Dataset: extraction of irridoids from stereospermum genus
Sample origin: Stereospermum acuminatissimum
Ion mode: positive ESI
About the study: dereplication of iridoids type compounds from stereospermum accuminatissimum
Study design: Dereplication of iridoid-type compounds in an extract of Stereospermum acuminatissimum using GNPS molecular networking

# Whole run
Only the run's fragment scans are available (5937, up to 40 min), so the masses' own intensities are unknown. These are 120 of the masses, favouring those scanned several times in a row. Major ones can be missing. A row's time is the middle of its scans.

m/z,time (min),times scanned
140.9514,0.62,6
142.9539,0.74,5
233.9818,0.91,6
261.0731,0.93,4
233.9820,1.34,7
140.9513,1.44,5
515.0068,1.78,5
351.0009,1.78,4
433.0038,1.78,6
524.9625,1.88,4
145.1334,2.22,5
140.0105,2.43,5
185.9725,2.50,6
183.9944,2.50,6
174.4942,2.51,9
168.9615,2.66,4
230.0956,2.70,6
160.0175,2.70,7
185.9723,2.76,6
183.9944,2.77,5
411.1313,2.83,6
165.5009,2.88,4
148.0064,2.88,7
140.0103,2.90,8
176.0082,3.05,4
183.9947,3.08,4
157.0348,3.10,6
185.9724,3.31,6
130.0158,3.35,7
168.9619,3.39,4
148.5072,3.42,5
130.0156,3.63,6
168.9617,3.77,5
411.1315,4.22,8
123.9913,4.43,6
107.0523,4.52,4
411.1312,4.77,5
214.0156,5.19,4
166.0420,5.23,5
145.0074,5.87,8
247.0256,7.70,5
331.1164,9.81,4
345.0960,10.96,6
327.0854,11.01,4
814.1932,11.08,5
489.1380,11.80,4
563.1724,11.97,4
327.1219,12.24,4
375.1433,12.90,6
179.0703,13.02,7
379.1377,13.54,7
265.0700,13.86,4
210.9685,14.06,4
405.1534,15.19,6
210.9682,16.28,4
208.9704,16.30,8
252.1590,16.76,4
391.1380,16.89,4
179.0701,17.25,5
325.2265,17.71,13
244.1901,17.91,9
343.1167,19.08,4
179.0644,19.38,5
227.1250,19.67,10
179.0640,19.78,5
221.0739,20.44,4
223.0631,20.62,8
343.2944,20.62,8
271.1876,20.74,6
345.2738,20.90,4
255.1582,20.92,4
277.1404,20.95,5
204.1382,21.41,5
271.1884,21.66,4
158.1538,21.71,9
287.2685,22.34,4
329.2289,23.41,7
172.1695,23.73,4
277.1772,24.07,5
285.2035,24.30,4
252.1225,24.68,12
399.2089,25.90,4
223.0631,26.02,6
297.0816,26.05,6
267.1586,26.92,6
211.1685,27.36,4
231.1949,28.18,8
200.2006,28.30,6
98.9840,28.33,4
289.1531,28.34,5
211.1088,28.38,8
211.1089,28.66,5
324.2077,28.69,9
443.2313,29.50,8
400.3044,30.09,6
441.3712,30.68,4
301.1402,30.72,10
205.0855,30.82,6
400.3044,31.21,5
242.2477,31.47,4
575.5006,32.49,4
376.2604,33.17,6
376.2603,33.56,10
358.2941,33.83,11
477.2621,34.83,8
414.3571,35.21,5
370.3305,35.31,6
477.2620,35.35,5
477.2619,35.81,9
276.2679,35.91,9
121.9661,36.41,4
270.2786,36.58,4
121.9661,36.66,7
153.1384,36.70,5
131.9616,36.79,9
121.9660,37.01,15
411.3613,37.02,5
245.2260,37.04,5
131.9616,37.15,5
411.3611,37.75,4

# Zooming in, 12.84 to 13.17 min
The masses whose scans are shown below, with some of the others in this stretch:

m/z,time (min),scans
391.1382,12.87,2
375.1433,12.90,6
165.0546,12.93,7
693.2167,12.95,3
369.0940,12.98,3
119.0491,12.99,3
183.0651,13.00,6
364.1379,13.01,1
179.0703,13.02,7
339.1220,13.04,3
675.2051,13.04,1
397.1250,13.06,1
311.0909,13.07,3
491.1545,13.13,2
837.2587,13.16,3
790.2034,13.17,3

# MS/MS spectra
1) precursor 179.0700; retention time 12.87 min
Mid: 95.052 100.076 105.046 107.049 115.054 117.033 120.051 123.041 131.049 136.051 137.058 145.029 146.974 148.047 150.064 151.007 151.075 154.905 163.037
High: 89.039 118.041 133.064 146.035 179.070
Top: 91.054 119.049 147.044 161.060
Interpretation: [M+H]+ of C10H10O3; a weak lead is Coniferyl aldehyde, COc1cc(C=CC=O)ccc1O or something close to it.
Ranked candidates for C10H10O3 [M+H]+: Coniferyl aldehyde, COc1cc(C=CC=O)ccc1O, p=12% | Methyl 4-hydroxycinnamate, COC(=O)C=Cc1ccc(O)cc1, p=10% | 3-(3-hydroxy-4-methoxyphenyl)prop-2-enal, COc1ccc(C=CC=O)cc1O, p=4% | not listed, p=74%
Peak formulas, by exact mass: m/z 179.070 C10H11O3+ (precursor) | m/z 161.060 C10H9O2+ (H2O lost) | m/z 151.075 C9H11O2+ (CO lost) | m/z 147.044 C9H7O2+ (CH4O lost) | m/z 145.029 C9H5O2+ | m/z 133.064 C9H9O+ (CH2O2 lost) | m/z 131.049 C9H7O+ (CH4O2 lost) | m/z 119.049 C8H7O+ (C2H4O2 lost) | m/z 118.041 C8H6O+• | m/z 117.033 C8H5O+ (C2H6O2 lost) | m/z 115.054 C9H7+ (CH2O2 + H2O lost) | m/z 107.049 C7H7O+ (C3H4O2 lost) | m/z 91.054 C7H7+ (C3H4O3 lost) | m/z 89.039 C7H5+ (C3H6O3 lost)

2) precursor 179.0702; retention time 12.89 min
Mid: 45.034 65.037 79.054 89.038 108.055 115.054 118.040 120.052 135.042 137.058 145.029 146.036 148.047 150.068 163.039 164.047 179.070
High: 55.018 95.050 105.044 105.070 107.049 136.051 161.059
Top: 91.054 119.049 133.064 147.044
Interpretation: The ion is C10H11O3+.
Peak formulas, by exact mass: m/z 179.070 C10H11O3+ (precursor) | m/z 164.047 C9H8O3+• | m/z 163.039 C9H7O3+ (CH4 lost) | m/z 161.059 C10H9O2+ (H2O lost) | m/z 147.044 C9H7O2+ (CH4O lost) | m/z 146.036 C9H6O2+• | m/z 145.029 C9H5O2+ | m/z 136.051 C8H8O2+• | m/z 133.064 C9H9O+ (CH2O2 lost) | m/z 119.049 C8H7O+ (C2H4O2 lost) | m/z 115.054 C9H7+ (CH2O2 + H2O lost) | m/z 107.049 C7H7O+ (C3H4O2 lost) | m/z 105.070 C8H9+ (C2H2O3 lost) | m/z 95.050 C6H7O+ (C4H4O2 lost) | m/z 91.054 C7H7+ (C3H4O3 lost) | m/z 89.038 C7H5+ (C3H6O3 lost) | m/z 79.054 C6H7+ | m/z 55.018 C3H3O+ | m/z 45.034 C2H5O+

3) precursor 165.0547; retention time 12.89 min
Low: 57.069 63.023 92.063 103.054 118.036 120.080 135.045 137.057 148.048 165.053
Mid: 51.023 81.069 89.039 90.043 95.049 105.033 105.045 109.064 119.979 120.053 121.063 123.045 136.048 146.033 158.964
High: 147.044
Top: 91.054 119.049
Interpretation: The ion is C9H9O3+.
Peak formulas, by exact mass: m/z 165.053 C9H9O3+ (precursor) | m/z 147.044 C9H7O2+ (H2O lost) | m/z 135.045 C8H7O2+ (CH2O lost) | m/z 123.045 C7H7O2+ (C2H2O lost) | m/z 119.049 C8H7O+ (CH2O2 lost) | m/z 109.064 C7H9O+ (C2O2 lost) | m/z 105.033 C7H5O+ (C2H4O2 lost) | m/z 95.049 C6H7O+ (C3H2O2 lost) | m/z 91.054 C7H7+ (C2H2O3 lost) | m/z 89.039 C7H5+ (C2H4O3 lost) | m/z 81.069 C6H9+ (C3O3 lost) | m/z 63.023 C5H3+ | m/z 51.023 C4H3+

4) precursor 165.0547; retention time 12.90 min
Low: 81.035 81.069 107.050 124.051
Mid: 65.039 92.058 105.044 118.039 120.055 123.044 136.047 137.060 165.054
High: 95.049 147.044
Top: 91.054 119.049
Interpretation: The ion is C9H9O3+. Class: Cinnamic acids and derivatives.
Peak formulas, by exact mass: m/z 165.054 C9H9O3+ (precursor) | m/z 147.044 C9H7O2+ (H2O lost) | m/z 137.060 C8H9O2+ (CO lost) | m/z 123.044 C7H7O2+ (C2H2O lost) | m/z 119.049 C8H7O+ (CH2O2 lost) | m/z 107.050 C7H7O+ (C2H2O2 lost) | m/z 95.049 C6H7O+ (C3H2O2 lost) | m/z 91.054 C7H7+ (C2H2O3 lost) | m/z 65.039 C5H5+

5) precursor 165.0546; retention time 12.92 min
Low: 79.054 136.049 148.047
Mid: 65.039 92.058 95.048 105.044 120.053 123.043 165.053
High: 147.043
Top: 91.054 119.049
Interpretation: The ion is C9H9O3+. Class: Cinnamic acids and derivatives.
Peak formulas, by exact mass: m/z 165.053 C9H9O3+ (precursor) | m/z 147.043 C9H7O2+ (H2O lost) | m/z 119.049 C8H7O+ (CH2O2 lost) | m/z 95.048 C6H7O+ (C3H2O2 lost) | m/z 91.054 C7H7+ (C2H2O3 lost) | m/z 65.039 C5H5+

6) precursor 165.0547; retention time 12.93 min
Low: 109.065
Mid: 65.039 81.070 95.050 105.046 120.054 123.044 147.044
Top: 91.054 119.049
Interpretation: The ion is C9H9O3+.
Peak formulas, by exact mass: m/z 147.044 C9H7O2+ (H2O lost) | m/z 123.044 C7H7O2+ (C2H2O lost) | m/z 119.049 C8H7O+ (CH2O2 lost) | m/z 95.050 C6H7O+ (C3H2O2 lost) | m/z 91.054 C7H7+ (C2H2O3 lost) | m/z 81.070 C6H9+ (C3O3 lost) | m/z 65.039 C5H5+

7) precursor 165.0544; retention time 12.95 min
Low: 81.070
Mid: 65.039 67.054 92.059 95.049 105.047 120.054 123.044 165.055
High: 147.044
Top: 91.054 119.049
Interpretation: The ion is C9H9O3+.
Peak formulas, by exact mass: m/z 165.055 C9H9O3+ (precursor) | m/z 147.044 C9H7O2+ (H2O lost) | m/z 123.044 C7H7O2+ (C2H2O lost) | m/z 119.049 C8H7O+ (CH2O2 lost) | m/z 95.049 C6H7O+ (C3H2O2 lost) | m/z 91.054 C7H7+ (C2H2O3 lost) | m/z 81.070 C6H9+ (C3O3 lost) | m/z 67.054 C5H7+ (C4H2O3 lost) | m/z 65.039 C5H5+

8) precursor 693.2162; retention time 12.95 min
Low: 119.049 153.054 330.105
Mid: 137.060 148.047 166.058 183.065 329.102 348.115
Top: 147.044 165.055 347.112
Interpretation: The ion at 347.112 would be the monomer if this is a proton-bound dimer. Tentative formulas, best first: C28H41N2O16S+ 0.19. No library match.

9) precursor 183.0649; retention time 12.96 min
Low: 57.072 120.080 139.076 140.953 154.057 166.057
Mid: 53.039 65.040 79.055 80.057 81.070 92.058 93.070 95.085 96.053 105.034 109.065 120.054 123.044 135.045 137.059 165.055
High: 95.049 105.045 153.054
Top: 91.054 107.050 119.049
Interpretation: The ion is C9H11O4+.
Peak formulas, by exact mass: m/z 165.055 C9H9O3+ (H2O lost) | m/z 153.054 C8H9O3+ (CH2O lost) | m/z 137.059 C8H9O2+ (CH2O2 lost) | m/z 135.045 C8H7O2+ (CH4O2 lost) | m/z 123.044 C7H7O2+ (C2H4O2 lost) | m/z 119.049 C8H7O+ (CH2O2 + H2O lost) | m/z 109.065 C7H9O+ (C2H2O3 lost) | m/z 107.050 C7H7O+ (C2H4O3 lost) | m/z 105.034 C7H5O+ (C2H6O3 lost) | m/z 95.085 C7H11+ (C2O4 lost) | m/z 95.049 C6H7O+ (C3H4O3 lost) | m/z 93.070 C7H9+ (C2H2O4 lost) | m/z 91.054 C7H7+ (C2H4O4 lost) | m/z 81.070 C6H9+ | m/z 79.055 C6H7+ | m/z 65.040 C5H5+ | m/z 53.039 C4H5+

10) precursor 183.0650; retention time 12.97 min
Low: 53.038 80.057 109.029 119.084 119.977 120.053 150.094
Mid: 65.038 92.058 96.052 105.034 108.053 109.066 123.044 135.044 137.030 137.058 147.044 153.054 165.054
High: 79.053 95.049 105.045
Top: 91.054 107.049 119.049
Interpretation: The ion is C9H11O4+.
Peak formulas, by exact mass: m/z 165.054 C9H9O3+ (H2O lost) | m/z 153.054 C8H9O3+ (CH2O lost) | m/z 147.044 C9H7O2+ (2 H2O lost) | m/z 135.044 C8H7O2+ (CH4O2 lost) | m/z 123.044 C7H7O2+ (C2H4O2 lost) | m/z 119.049 C8H7O+ (CH2O2 + H2O lost) | m/z 109.066 C7H9O+ (C2H2O3 lost) | m/z 109.029 C6H5O2+ (C3H6O2 lost) | m/z 107.049 C7H7O+ (C2H4O3 lost) | m/z 105.034 C7H5O+ (C2H6O3 lost) | m/z 95.049 C6H7O+ (C3H4O3 lost) | m/z 91.054 C7H7+ (C2H4O4 lost) | m/z 79.053 C6H7+ | m/z 65.038 C5H5+

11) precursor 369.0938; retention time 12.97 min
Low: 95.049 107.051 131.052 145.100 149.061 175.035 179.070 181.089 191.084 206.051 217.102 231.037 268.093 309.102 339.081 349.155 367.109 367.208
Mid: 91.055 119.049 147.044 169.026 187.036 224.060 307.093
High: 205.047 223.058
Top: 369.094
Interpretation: C18H18NaO7+; most likely C18H18O7 as [M+Na]+. No structure assigned.
Peak formulas, by exact mass: m/z 369.094 C18H18NaO7+ (precursor) | m/z 307.093 C17H16NaO4+ (CH2O3 lost) | m/z 223.058 C9H12NaO5+ | m/z 205.047 C9H10NaO4+ | m/z 187.036 C9H8NaO3+ | m/z 179.070 C10H11O3+ | m/z 169.026 C9H6NaO2+ | m/z 147.044 C9H7O2+ | m/z 119.049 C8H7O+ | m/z 95.049 C6H7O+ | m/z 91.055 C7H7+

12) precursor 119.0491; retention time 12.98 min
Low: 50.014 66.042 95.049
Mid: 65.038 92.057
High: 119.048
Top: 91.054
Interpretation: The ion is C8H7O+. A better scan would help confirm this.
Ranked candidates: Phenylacetic acid, O=C(O)Cc1ccccc1 as [M+H-H2O]+, p=29% | Benzofuran, c1ccc2occc2c1 as [M+H]+, p=8% | not listed, p=63%
Peak formulas, by exact mass: m/z 119.048 C8H7O+ (precursor) | m/z 91.054 C7H7+ (CO lost) | m/z 65.038 C5H5+ (C3H2O lost)

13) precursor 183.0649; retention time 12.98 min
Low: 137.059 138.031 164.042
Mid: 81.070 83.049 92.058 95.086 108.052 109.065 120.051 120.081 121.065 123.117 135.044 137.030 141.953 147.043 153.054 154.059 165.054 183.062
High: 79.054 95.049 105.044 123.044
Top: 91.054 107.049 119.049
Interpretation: The ion is C9H11O4+.
Peak formulas, by exact mass: m/z 153.054 C8H9O3+ (CH2O lost) | m/z 137.059 C8H9O2+ (CH2O2 lost) | m/z 135.044 C8H7O2+ (CH4O2 lost) | m/z 123.044 C7H7O2+ (C2H4O2 lost) | m/z 121.065 C8H9O+ (CH2O3 lost) | m/z 119.049 C8H7O+ (CH2O2 + H2O lost) | m/z 109.065 C7H9O+ (C2H2O3 lost) | m/z 107.049 C7H7O+ (C2H4O3 lost) | m/z 95.086 C7H11+ (C2O4 lost) | m/z 95.049 C6H7O+ (C3H4O3 lost) | m/z 91.054 C7H7+ (C2H4O4 lost) | m/z 83.049 C5H7O+ | m/z 81.070 C6H9+ | m/z 79.054 C6H7+

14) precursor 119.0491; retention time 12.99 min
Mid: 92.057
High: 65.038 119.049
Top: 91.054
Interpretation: The ion is C8H7O+.
Peak formulas, by exact mass: m/z 119.049 C8H7O+ (precursor) | m/z 91.054 C7H7+ (CO lost) | m/z 65.038 C5H5+ (C3H2O lost)

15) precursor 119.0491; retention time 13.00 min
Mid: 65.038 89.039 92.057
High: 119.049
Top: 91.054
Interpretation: The ion is C8H7O+. Possibly formed in the source.
Peak formulas, by exact mass: m/z 119.049 C8H7O+ (precursor) | m/z 91.054 C7H7+ (CO lost) | m/z 89.039 C7H5+ (CH2O lost) | m/z 65.038 C5H5+ (C3H2O lost)

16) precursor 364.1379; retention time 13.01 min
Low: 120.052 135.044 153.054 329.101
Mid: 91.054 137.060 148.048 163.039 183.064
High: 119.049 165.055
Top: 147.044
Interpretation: Comes out with scan 11, and together they fit one molecule, C18H18O7, as [M+Na]+ there and [M+NH4]+ here. That would make the ion C18H22NO7+.
Peak formulas, by exact mass: m/z 329.101 C18H17O6+ (H2O + NH3 lost) | m/z 165.055 C9H9O3+ | m/z 163.039 C9H7O3+ | m/z 147.044 C9H7O2+ | m/z 137.060 C8H9O2+ | m/z 135.044 C8H7O2+ | m/z 119.049 C8H7O+ | m/z 91.054 C7H7+

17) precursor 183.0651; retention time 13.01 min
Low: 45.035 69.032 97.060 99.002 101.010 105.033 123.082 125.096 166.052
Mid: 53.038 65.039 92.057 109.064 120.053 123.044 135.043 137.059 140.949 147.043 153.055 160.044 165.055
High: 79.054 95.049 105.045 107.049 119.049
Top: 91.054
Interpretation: The ion is C9H11O4+.
Peak formulas, by exact mass: m/z 165.055 C9H9O3+ (H2O lost) | m/z 153.055 C8H9O3+ (CH2O lost) | m/z 137.059 C8H9O2+ (CH2O2 lost) | m/z 135.043 C8H7O2+ (CH4O2 lost) | m/z 123.044 C7H7O2+ (C2H4O2 lost) | m/z 119.049 C8H7O+ (CH2O2 + H2O lost) | m/z 109.064 C7H9O+ (C2H2O3 lost) | m/z 107.049 C7H7O+ (C2H4O3 lost) | m/z 95.049 C6H7O+ (C3H4O3 lost) | m/z 91.054 C7H7+ (C2H4O4 lost) | m/z 79.054 C6H7+ | m/z 65.039 C5H5+ | m/z 53.038 C4H5+

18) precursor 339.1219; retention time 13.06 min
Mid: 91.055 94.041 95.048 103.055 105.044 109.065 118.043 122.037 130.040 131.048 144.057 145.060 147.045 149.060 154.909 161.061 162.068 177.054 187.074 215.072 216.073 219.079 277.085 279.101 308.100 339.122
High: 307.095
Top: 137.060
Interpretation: The ion is C20H19O5+.
Peak formulas, by exact mass: m/z 339.122 C20H19O5+ (precursor) | m/z 279.101 C18H15O3+ (C2H4O2 lost) | m/z 177.054 C10H9O3+ | m/z 162.068 C10H10O2+• | m/z 149.060 C9H9O2+ | m/z 147.045 C9H7O2+ | m/z 137.060 C8H9O2+ | m/z 131.048 C9H7O+ | m/z 122.037 C7H6O2+• | m/z 109.065 C7H9O+ | m/z 103.055 C8H7+ | m/z 94.041 C6H6O+• | m/z 91.055 C7H7+

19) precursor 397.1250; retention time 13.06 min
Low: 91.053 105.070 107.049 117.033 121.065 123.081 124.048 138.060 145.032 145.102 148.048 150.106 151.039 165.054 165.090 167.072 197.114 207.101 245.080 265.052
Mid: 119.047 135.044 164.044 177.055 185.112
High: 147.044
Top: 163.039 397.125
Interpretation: Tentative composition C20H22NaO7+.
Peak formulas, by exact mass: m/z 397.125 C20H22NaO7+ (precursor) | m/z 245.080 C14H13O4+ | m/z 207.101 C12H15O3+ | m/z 177.055 C10H9O3+ | m/z 165.054 C9H9O3+ | m/z 163.039 C9H7O3+ | m/z 151.039 C8H7O3+ | m/z 147.044 C9H7O2+ | m/z 145.102 C11H13+ | m/z 135.044 C8H7O2+ | m/z 123.081 C8H11O+ | m/z 121.065 C8H9O+ | m/z 119.047 C6H8NaO+ | m/z 117.033 C8H5O+ | m/z 107.049 C7H7O+ | m/z 105.070 C8H9+

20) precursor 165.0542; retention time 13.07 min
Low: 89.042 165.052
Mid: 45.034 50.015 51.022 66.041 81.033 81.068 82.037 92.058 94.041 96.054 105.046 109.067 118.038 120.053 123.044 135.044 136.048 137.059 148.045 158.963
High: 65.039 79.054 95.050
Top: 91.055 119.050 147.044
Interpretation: The ion is C9H9O3+.
Peak formulas, by exact mass: m/z 147.044 C9H7O2+ (H2O lost) | m/z 137.059 C8H9O2+ (CO lost) | m/z 135.044 C8H7O2+ (CH2O lost) | m/z 123.044 C7H7O2+ (C2H2O lost) | m/z 119.050 C8H7O+ (CH2O2 lost) | m/z 95.050 C6H7O+ (C3H2O2 lost) | m/z 91.055 C7H7+ (C2H2O3 lost) | m/z 81.033 C5H5O+ (C4H4O2 lost) | m/z 79.054 C6H7+ (C3H2O3 lost) | m/z 65.039 C5H5+ | m/z 51.022 C4H3+ | m/z 45.034 C2H5O+

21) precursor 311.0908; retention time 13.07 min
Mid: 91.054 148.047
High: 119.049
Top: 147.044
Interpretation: Small ions: 91.054 C7H7+. Often a marker: 91.054 (benzyl or tropylium); isomers are possible. No confident formula. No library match.

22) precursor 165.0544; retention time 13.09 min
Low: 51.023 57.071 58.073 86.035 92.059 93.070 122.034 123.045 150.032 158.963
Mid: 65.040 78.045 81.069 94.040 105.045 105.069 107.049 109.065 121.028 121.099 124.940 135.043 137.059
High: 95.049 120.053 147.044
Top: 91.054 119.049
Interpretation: The ion is C9H9O3+.
Peak formulas, by exact mass: m/z 147.044 C9H7O2+ (H2O lost) | m/z 135.043 C8H7O2+ (CH2O lost) | m/z 123.045 C7H7O2+ (C2H2O lost) | m/z 121.028 C7H5O2+ (C2H4O lost) | m/z 119.049 C8H7O+ (CH2O2 lost) | m/z 109.065 C7H9O+ (C2O2 lost) | m/z 107.049 C7H7O+ (C2H2O2 lost) | m/z 95.049 C6H7O+ (C3H2O2 lost) | m/z 93.070 C7H9+ (C2O3 lost) | m/z 91.054 C7H7+ (C2H2O3 lost) | m/z 81.069 C6H9+ (C3O3 lost) | m/z 51.023 C4H3+

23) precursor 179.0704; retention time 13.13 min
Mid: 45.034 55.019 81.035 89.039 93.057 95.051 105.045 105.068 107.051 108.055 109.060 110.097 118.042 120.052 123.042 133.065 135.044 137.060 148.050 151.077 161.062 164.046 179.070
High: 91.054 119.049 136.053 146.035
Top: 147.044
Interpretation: C10H11O3+; most likely C10H10O3 as [M+H]+. No structure assigned.
Ranked candidates for C10H10O3 [M+H]+: Coniferyl aldehyde, COc1cc(C=CC=O)ccc1O, p=8% | 3-(3-hydroxy-4-methoxyphenyl)prop-2-enal, COc1ccc(C=CC=O)cc1O, p=5% | not listed, p=87%
Peak formulas, by exact mass: m/z 179.070 C10H11O3+ (precursor) | m/z 164.046 C9H8O3+• | m/z 147.044 C9H7O2+ (CH4O lost) | m/z 137.060 C8H9O2+ (C2H2O lost) | m/z 136.053 C8H8O2+• | m/z 135.044 C8H7O2+ (C2H4O lost) | m/z 133.065 C9H9O+ (CH2O2 lost) | m/z 119.049 C8H7O+ (C2H4O2 lost) | m/z 91.054 C7H7+ (C3H4O3 lost) | m/z 89.039 C7H5+ (C3H6O3 lost) | m/z 45.034 C2H5O+

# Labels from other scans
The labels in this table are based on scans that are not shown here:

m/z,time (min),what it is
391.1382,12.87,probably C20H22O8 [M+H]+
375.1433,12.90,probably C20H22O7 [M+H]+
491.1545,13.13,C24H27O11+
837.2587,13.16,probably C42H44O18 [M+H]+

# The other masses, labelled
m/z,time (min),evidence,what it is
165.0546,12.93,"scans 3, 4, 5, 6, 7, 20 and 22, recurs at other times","C9H9O3+ (perhaps background, or a peak's tail)"
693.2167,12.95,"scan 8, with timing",probably [2M+H]+ of the molecule that gives 364.1379 (C18H18O7)
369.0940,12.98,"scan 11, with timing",probably [M+Na]+ of the molecule that gives 364.1379 (C18H18O7)
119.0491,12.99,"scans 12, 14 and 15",probably C8H7O+
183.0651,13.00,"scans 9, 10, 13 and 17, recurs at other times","C9H11O4+ (perhaps background, or a peak's tail)"
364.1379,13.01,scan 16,probably C18H18O7 [M+NH4]+
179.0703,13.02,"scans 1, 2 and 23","tentatively Coniferyl aldehyde or an isomer, C10H10O3 [M+H]+"
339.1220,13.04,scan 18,C20H19O5+
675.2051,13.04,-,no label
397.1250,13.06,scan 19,tentatively C20H22NaO7+
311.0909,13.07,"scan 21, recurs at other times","no label (perhaps background, or a peak's tail)"
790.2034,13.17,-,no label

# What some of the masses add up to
- At 13.01 min, 3 masses probably come from one molecule, C18H18O7: 364.1379 [M+NH4]+, 369.0940 [M+Na]+ and 693.2167 [2M+H]+.